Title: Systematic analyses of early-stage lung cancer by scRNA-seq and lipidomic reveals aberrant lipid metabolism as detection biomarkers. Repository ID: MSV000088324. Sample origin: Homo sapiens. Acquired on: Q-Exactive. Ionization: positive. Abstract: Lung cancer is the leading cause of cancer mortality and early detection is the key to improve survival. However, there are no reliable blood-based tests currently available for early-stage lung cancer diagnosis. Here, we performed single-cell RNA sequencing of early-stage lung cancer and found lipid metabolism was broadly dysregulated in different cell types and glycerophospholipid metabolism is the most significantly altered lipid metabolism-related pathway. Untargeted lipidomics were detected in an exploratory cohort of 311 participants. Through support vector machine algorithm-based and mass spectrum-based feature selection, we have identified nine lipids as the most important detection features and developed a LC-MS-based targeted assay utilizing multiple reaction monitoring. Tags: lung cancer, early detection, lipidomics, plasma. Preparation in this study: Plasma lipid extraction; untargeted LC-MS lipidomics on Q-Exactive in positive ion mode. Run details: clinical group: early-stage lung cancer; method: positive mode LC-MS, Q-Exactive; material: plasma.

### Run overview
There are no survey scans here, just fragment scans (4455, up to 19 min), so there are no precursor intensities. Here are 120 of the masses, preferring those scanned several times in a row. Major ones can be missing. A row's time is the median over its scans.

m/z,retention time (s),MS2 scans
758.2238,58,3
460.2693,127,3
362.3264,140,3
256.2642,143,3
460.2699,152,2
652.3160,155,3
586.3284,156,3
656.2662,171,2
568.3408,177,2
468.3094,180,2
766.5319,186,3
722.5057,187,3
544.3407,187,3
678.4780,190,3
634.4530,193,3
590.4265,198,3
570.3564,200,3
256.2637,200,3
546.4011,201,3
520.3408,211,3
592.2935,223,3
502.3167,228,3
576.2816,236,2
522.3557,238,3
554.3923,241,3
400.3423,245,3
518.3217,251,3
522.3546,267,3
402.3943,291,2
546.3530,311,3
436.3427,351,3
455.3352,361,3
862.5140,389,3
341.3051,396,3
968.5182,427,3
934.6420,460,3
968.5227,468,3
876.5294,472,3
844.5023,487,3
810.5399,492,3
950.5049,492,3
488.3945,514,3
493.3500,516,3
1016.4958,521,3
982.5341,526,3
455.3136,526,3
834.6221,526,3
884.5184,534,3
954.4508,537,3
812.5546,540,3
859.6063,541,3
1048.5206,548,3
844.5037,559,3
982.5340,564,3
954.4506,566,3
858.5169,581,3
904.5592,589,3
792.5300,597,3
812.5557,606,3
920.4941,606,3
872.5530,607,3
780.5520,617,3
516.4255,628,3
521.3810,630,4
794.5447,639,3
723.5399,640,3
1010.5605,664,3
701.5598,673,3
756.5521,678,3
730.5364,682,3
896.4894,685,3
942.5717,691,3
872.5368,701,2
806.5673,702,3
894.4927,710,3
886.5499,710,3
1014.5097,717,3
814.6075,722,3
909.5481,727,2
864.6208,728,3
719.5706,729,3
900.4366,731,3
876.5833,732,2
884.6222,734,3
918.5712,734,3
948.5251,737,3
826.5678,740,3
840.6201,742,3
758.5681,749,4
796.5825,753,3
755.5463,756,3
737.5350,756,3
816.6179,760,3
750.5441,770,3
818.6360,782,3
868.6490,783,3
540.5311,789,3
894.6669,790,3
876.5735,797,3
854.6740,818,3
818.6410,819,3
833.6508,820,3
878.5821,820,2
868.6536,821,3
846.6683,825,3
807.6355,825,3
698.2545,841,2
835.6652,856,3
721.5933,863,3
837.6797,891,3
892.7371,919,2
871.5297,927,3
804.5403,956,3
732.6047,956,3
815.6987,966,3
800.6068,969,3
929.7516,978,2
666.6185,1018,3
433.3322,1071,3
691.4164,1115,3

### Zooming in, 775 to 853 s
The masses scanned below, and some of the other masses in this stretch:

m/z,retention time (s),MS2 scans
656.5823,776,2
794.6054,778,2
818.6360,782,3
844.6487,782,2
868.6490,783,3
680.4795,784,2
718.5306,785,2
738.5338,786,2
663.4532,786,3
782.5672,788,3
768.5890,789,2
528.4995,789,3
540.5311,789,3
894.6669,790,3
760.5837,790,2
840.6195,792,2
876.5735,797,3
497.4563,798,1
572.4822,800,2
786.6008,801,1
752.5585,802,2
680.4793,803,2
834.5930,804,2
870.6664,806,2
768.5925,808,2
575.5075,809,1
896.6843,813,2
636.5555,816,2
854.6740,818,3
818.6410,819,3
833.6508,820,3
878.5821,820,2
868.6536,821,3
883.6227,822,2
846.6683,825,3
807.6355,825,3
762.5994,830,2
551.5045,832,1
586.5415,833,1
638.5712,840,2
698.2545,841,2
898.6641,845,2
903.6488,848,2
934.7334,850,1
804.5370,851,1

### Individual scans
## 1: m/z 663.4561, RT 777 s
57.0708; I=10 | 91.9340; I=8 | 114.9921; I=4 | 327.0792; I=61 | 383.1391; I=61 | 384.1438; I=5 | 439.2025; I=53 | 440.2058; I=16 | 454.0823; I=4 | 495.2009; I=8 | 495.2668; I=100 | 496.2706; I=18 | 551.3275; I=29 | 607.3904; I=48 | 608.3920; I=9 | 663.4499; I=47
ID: Tentative: Tris(2,4-di-tert-butylphenyl)phosphate (C42H63O4P, [M+H]+), CC(C)(C)c1ccc(OP(=O)(Oc2ccc(C(C)(C)C)cc2C(C)(C)C)Oc2ccc(C(C)(C)C)cc2C(C)(C)C)c(C(C)(C)C)c1, or a close isomer.
Fragment ions: 383.1391 C22H24O4P+; 439.2025 C26H32O4P+; 495.2668 C30H40O4P+; 551.3275 C34H48O4P+; 607.3904 C38H56O4P+ (C4H8 lost); 663.4499 C42H64O4P+ precursor

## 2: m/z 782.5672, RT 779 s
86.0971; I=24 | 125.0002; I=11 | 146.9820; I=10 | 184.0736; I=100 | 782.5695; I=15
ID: The ion is C42H82NNaO8P+.
Fragment ions: 86.0971 C5H12N+; 146.9820 C2H5NaO4P+; 782.5695 C42H82NNaO8P+ precursor

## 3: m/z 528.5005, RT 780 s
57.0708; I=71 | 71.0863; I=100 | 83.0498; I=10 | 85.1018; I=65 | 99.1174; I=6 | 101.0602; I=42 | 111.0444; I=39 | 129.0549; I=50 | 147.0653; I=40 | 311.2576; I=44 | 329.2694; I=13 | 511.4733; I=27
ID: C32H66NO4+; most likely C32H62O4 as [M+NH4]+. No structure assigned.
Fragment ions: 57.0708 C4H9+; 71.0863 C5H11+; 83.0498 C5H7O+; 85.1018 C6H13+; 99.1174 C7H15+; 101.0602 C5H9O2+; 111.0444 C6H7O2+; 129.0549 C6H9O3+; 147.0653 C6H11O4+; 329.2694 C19H37O4+; 511.4733 C32H63O4+ (NH3 lost)
Chance of each structure for C32H62O4 [M+NH4]+: bis(11-methyldodecyl) hexanedioate, CC(C)CCCCCCCCCCOC(=O)CCCCC(=O)OCCCCCCCCCCC(C)C, p=23%; ditridecyl hexanedioate, CCCCCCCCCCCCCOC(=O)CCCCC(=O)OCCCCCCCCCCCCC, p=6%; bis(3-butylnonyl) hexanedioate, CCCCCCC(CCCC)CCOC(=O)CCCCC(=O)OCCC(CCCC)CCCCCC, p=5%; none of these, p=66%

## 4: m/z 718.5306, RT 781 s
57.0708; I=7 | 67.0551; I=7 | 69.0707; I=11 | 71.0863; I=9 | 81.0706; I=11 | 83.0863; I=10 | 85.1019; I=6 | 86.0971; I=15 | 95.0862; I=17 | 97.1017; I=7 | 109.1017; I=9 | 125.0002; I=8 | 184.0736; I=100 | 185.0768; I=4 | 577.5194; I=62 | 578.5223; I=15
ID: The ion is C39H77NO8P+.
Fragment ions: 57.0708 C4H9+; 67.0551 C5H7+; 69.0707 C5H9+; 71.0863 C5H11+; 81.0706 C6H9+; 83.0863 C6H11+; 85.1019 C6H13+; 86.0971 C5H12N+; 95.0862 C7H11+; 97.1017 C7H13+; 109.1017 C8H13+; 125.0002 C2H6O4P+; 184.0736 C5H15NO4P+; 577.5194 C37H69O4+

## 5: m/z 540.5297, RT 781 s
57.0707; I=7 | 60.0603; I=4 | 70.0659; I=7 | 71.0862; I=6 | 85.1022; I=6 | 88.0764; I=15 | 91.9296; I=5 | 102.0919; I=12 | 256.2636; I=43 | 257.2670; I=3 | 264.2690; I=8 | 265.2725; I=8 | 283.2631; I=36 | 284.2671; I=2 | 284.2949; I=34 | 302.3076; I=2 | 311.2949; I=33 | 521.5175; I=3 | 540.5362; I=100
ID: The ion is C34H70NO3+.
Fragment ions: 57.0707 C4H9+; 70.0659 C4H8N+; 71.0862 C5H11+; 85.1022 C6H13+; 88.0764 C4H10NO+; 102.0919 C5H12NO+; 256.2636 C16H34NO+; 264.2690 C18H34N+; 283.2631 C18H35O2+; 284.2949 C18H38NO+; 302.3076 C18H40NO2+; 311.2949 C20H39O2+; 540.5362 C34H70NO3+ precursor

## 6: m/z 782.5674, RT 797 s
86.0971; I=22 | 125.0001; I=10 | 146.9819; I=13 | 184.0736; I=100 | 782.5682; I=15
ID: The ion is C42H82NNaO8P+.
Fragment ions: 86.0971 C5H12N+; 146.9819 C2H5NaO4P+; 782.5682 C42H82NNaO8P+ precursor

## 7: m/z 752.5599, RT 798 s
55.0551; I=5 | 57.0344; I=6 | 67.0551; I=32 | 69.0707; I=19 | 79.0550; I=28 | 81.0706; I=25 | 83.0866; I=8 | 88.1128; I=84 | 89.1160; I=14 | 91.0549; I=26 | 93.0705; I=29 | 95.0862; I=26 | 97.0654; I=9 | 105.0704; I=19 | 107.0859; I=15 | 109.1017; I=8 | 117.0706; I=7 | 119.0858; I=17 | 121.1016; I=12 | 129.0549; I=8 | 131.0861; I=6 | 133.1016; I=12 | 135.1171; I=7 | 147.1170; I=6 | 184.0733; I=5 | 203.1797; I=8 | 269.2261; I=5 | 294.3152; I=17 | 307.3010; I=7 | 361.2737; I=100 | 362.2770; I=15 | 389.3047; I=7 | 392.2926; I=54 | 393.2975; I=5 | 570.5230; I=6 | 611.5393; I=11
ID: [M+H]+ of C43H78NO7P. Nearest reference: PE O-38:5; the fit is partial.
Fragment ions: 91.0549 C7H7+; 93.0705 C7H9+; 95.0862 C7H11+; 97.0654 C6H9O+; 105.0704 C8H9+; 107.0859 C8H11+; 109.1017 C8H13+; 117.0706 C9H9+; 119.0858 C9H11+; 121.1016 C9H13+; 129.0549 C6H9O3+; 131.0861 C10H11+; 133.1016 C10H13+; 135.1171 C10H15+; 147.1170 C11H15+; 203.1797 C15H23+; 269.2261 C20H29+; 294.3152 C20H40N+; 307.3010 C21H39O+; 361.2737 C23H37O3+; 389.3047 C25H41O3+; 392.2926 C20H43NO4P+

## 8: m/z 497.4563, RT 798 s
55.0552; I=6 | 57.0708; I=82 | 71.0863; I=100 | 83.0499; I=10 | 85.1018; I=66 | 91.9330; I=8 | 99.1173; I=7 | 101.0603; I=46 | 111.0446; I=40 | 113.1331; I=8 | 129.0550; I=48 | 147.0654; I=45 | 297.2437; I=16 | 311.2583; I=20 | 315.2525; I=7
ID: The ion is C31H61O4+. Likely class: Fatty Acyls.
Fragment ions: 55.0552 C4H7+; 57.0708 C4H9+; 71.0863 C5H11+; 83.0499 C5H7O+; 85.1018 C6H13+; 99.1173 C7H15+; 101.0603 C5H9O2+; 111.0446 C6H7O2+; 113.1331 C8H17+; 129.0550 C6H9O3+; 147.0654 C6H11O4+; 297.2437 C18H33O3+; 311.2583 C19H35O3+; 315.2525 C18H35O4+

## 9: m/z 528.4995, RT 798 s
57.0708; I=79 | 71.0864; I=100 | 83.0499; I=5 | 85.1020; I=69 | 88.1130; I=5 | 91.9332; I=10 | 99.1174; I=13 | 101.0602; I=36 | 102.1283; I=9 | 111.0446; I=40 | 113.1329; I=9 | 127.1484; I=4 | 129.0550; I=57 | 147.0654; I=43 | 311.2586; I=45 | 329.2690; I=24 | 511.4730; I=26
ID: The ion is C32H66NO4+.
Fragment ions: 57.0708 C4H9+; 71.0864 C5H11+; 83.0499 C5H7O+; 85.1020 C6H13+; 99.1174 C7H15+; 101.0602 C5H9O2+; 111.0446 C6H7O2+; 113.1329 C8H17+; 127.1484 C9H19+; 129.0550 C6H9O3+; 147.0654 C6H11O4+; 329.2690 C19H37O4+; 511.4730 C32H63O4+ (NH3 lost)

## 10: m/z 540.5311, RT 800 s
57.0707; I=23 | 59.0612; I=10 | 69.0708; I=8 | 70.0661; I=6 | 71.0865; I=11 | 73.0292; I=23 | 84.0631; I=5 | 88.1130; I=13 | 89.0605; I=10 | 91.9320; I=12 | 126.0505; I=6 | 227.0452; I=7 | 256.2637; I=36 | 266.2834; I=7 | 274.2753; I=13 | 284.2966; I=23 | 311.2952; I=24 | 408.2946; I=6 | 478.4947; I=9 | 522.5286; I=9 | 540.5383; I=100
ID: The ion is C34H70NO3+.
Fragment ions: 57.0707 C4H9+; 69.0708 C5H9+; 70.0661 C4H8N+; 71.0865 C5H11+; 73.0292 C3H5O2+; 88.1130 C5H14N+; 256.2637 C16H34NO+; 266.2834 C18H36N+; 274.2753 C16H36NO2+; 284.2966 C18H38NO+; 311.2952 C20H39O2+; 522.5286 C34H68NO2+ (H2O lost); 540.5383 C34H70NO3+ precursor

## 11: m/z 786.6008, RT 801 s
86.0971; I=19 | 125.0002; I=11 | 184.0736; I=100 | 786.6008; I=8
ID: PC 36:2, C44H84NO8P, [M+H]+; phosphatidylcholine by its class-specific fragments.
Fragment ions: 86.0971 C5H12N+; 125.0002 C2H6O4P+; 184.0736 C5H15NO4P+; 786.6008 C44H85NO8P+ precursor

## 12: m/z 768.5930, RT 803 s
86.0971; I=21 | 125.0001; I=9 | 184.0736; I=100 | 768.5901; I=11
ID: The ion is C44H83NO7P+.
Fragment ions: 86.0971 C5H12N+; 125.0001 C2H6O4P+; 184.0736 C5H15NO4P+; 768.5901 C44H83NO7P+ precursor

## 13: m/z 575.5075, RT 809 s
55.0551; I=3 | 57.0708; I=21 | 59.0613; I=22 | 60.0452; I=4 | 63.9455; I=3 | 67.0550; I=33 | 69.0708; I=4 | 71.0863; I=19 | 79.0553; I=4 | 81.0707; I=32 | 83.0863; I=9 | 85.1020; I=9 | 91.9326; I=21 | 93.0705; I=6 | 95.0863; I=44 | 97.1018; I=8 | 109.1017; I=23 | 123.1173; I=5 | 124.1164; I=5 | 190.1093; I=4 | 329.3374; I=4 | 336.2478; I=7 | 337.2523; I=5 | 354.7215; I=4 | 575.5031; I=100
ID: C37H67O4+; most likely C37H68O5 as [M+H-H2O]+. No structure assigned. Likely class: Glycerolipids.
Fragment ions: 55.0551 C4H7+; 57.0708 C4H9+; 67.0550 C5H7+; 69.0708 C5H9+; 71.0863 C5H11+; 79.0553 C6H7+; 81.0707 C6H9+; 83.0863 C6H11+; 85.1020 C6H13+; 93.0705 C7H9+; 95.0863 C7H11+; 97.1018 C7H13+; 109.1017 C8H13+; 123.1173 C9H15+; 575.5031 C37H67O4+ precursor

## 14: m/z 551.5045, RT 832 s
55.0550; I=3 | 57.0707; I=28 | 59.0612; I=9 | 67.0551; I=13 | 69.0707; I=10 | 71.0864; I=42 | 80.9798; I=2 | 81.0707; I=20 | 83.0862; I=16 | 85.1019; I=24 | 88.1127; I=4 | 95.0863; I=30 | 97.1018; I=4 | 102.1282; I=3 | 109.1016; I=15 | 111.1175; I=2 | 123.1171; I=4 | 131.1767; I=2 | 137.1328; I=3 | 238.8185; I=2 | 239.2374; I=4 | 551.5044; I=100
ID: Tentative composition C35H67O4+.
Fragment ions: 55.0550 C4H7+; 57.0707 C4H9+; 67.0551 C5H7+; 69.0707 C5H9+; 71.0864 C5H11+; 81.0707 C6H9+; 83.0862 C6H11+; 85.1019 C6H13+; 95.0863 C7H11+; 97.1018 C7H13+; 109.1016 C8H13+; 111.1175 C8H15+; 123.1171 C9H15+; 137.1328 C10H17+; 239.2374 C16H31O+; 551.5044 C35H67O4+ precursor

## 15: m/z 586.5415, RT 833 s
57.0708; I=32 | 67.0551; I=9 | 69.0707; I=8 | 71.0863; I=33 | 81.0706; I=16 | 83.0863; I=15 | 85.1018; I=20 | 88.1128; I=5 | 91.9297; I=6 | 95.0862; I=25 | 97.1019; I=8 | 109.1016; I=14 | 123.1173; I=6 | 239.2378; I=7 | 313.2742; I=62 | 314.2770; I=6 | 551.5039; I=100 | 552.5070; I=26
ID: Level 3: DG 16:0_16:0 | C35H68O5 | [M+NH4]+. Branching and the place of the chain on the backbone are not determined.
Fragment ions: 57.0708 C4H9+; 67.0551 C5H7+; 69.0707 C5H9+; 71.0863 C5H11+; 81.0706 C6H9+; 83.0863 C6H11+; 85.1018 C6H13+; 88.1128 C5H14N+; 95.0862 C7H11+; 97.1019 C7H13+; 109.1016 C8H13+; 123.1173 C9H15+; 239.2378 C16H31O+; 313.2742 C19H37O3+; 551.5039 C35H67O4+ (H2O + NH3 lost)

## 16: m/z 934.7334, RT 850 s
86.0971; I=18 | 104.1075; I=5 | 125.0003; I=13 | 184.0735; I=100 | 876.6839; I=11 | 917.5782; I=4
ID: Low-mass fragments fit 104.1075 C5H14NO+, 86.0971 C5H12N+. No formula scored well. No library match.

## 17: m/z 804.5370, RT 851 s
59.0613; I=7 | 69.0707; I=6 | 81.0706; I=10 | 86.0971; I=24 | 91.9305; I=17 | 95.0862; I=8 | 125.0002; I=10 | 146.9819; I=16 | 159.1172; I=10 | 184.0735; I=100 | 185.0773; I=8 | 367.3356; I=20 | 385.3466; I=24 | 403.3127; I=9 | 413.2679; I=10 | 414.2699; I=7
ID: Low-mass fragments fit 95.0862 C7H11+, 86.0971 C5H12N+, 81.0706 C6H9+, 69.0707 C5H9+, 59.0613 C2H7N2+. No formula scored well. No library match.

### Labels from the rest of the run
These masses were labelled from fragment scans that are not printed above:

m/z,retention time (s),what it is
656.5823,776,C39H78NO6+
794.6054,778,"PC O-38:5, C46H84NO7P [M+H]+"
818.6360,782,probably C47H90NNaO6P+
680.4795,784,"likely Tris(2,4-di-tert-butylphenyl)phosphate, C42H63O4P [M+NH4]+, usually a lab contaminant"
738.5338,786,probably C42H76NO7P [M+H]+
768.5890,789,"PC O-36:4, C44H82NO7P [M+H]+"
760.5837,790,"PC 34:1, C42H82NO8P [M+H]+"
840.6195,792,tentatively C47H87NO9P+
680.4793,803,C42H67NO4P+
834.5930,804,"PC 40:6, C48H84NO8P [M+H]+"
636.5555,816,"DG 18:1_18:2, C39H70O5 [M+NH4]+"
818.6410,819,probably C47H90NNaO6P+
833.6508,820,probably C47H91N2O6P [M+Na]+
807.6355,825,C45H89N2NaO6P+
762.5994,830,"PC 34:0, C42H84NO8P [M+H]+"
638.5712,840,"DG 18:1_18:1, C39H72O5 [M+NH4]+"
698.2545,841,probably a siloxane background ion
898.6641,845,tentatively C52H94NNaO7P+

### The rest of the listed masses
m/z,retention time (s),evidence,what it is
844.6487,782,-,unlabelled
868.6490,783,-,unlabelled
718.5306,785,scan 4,C39H77NO8P+
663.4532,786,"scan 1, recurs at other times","tentatively Tris(2,4-di-tert-butylphenyl)phosphate or an isomer, C42H63O4P [M+H]+, usually a lab contaminant (perhaps background, or a peak's tail)"
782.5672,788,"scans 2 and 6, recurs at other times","C42H82NNaO8P+ (perhaps background, or a peak's tail)"
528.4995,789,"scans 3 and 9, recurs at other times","probably C32H62O4 [M+NH4]+ (perhaps background, or a peak's tail)"
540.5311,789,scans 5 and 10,C34H70NO3+
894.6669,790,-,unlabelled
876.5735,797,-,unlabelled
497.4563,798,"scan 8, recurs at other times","C31H61O4+ (perhaps background, or a peak's tail)"
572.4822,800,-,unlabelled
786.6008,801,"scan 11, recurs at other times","PC 36:2, C44H84NO8P [M+H]+ (perhaps background, or a peak's tail)"
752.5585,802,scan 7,"tentatively PE O-38:5 or an isomer, C43H78NO7P [M+H]+"
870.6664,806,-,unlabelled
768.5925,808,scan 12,C44H83NO7P+
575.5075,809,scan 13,probably C37H68O5 [M+H-H2O]+
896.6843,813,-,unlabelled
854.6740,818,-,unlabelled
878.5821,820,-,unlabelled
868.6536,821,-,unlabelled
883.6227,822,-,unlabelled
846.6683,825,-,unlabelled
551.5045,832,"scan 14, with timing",probably [M+H-H2O]+ of the molecule that gives 586.5415 (DG 16:0_16:0)
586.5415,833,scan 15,"DG 16:0_16:0, C35H68O5 [M+NH4]+"
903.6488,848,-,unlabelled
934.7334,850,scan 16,unlabelled
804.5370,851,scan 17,unlabelled

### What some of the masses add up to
- At 833 s, 2 masses probably come from one molecule, DG 16:0_16:0 (C35H68O5): 586.5415 [M+NH4]+ and 551.5045 [M+H-H2O]+.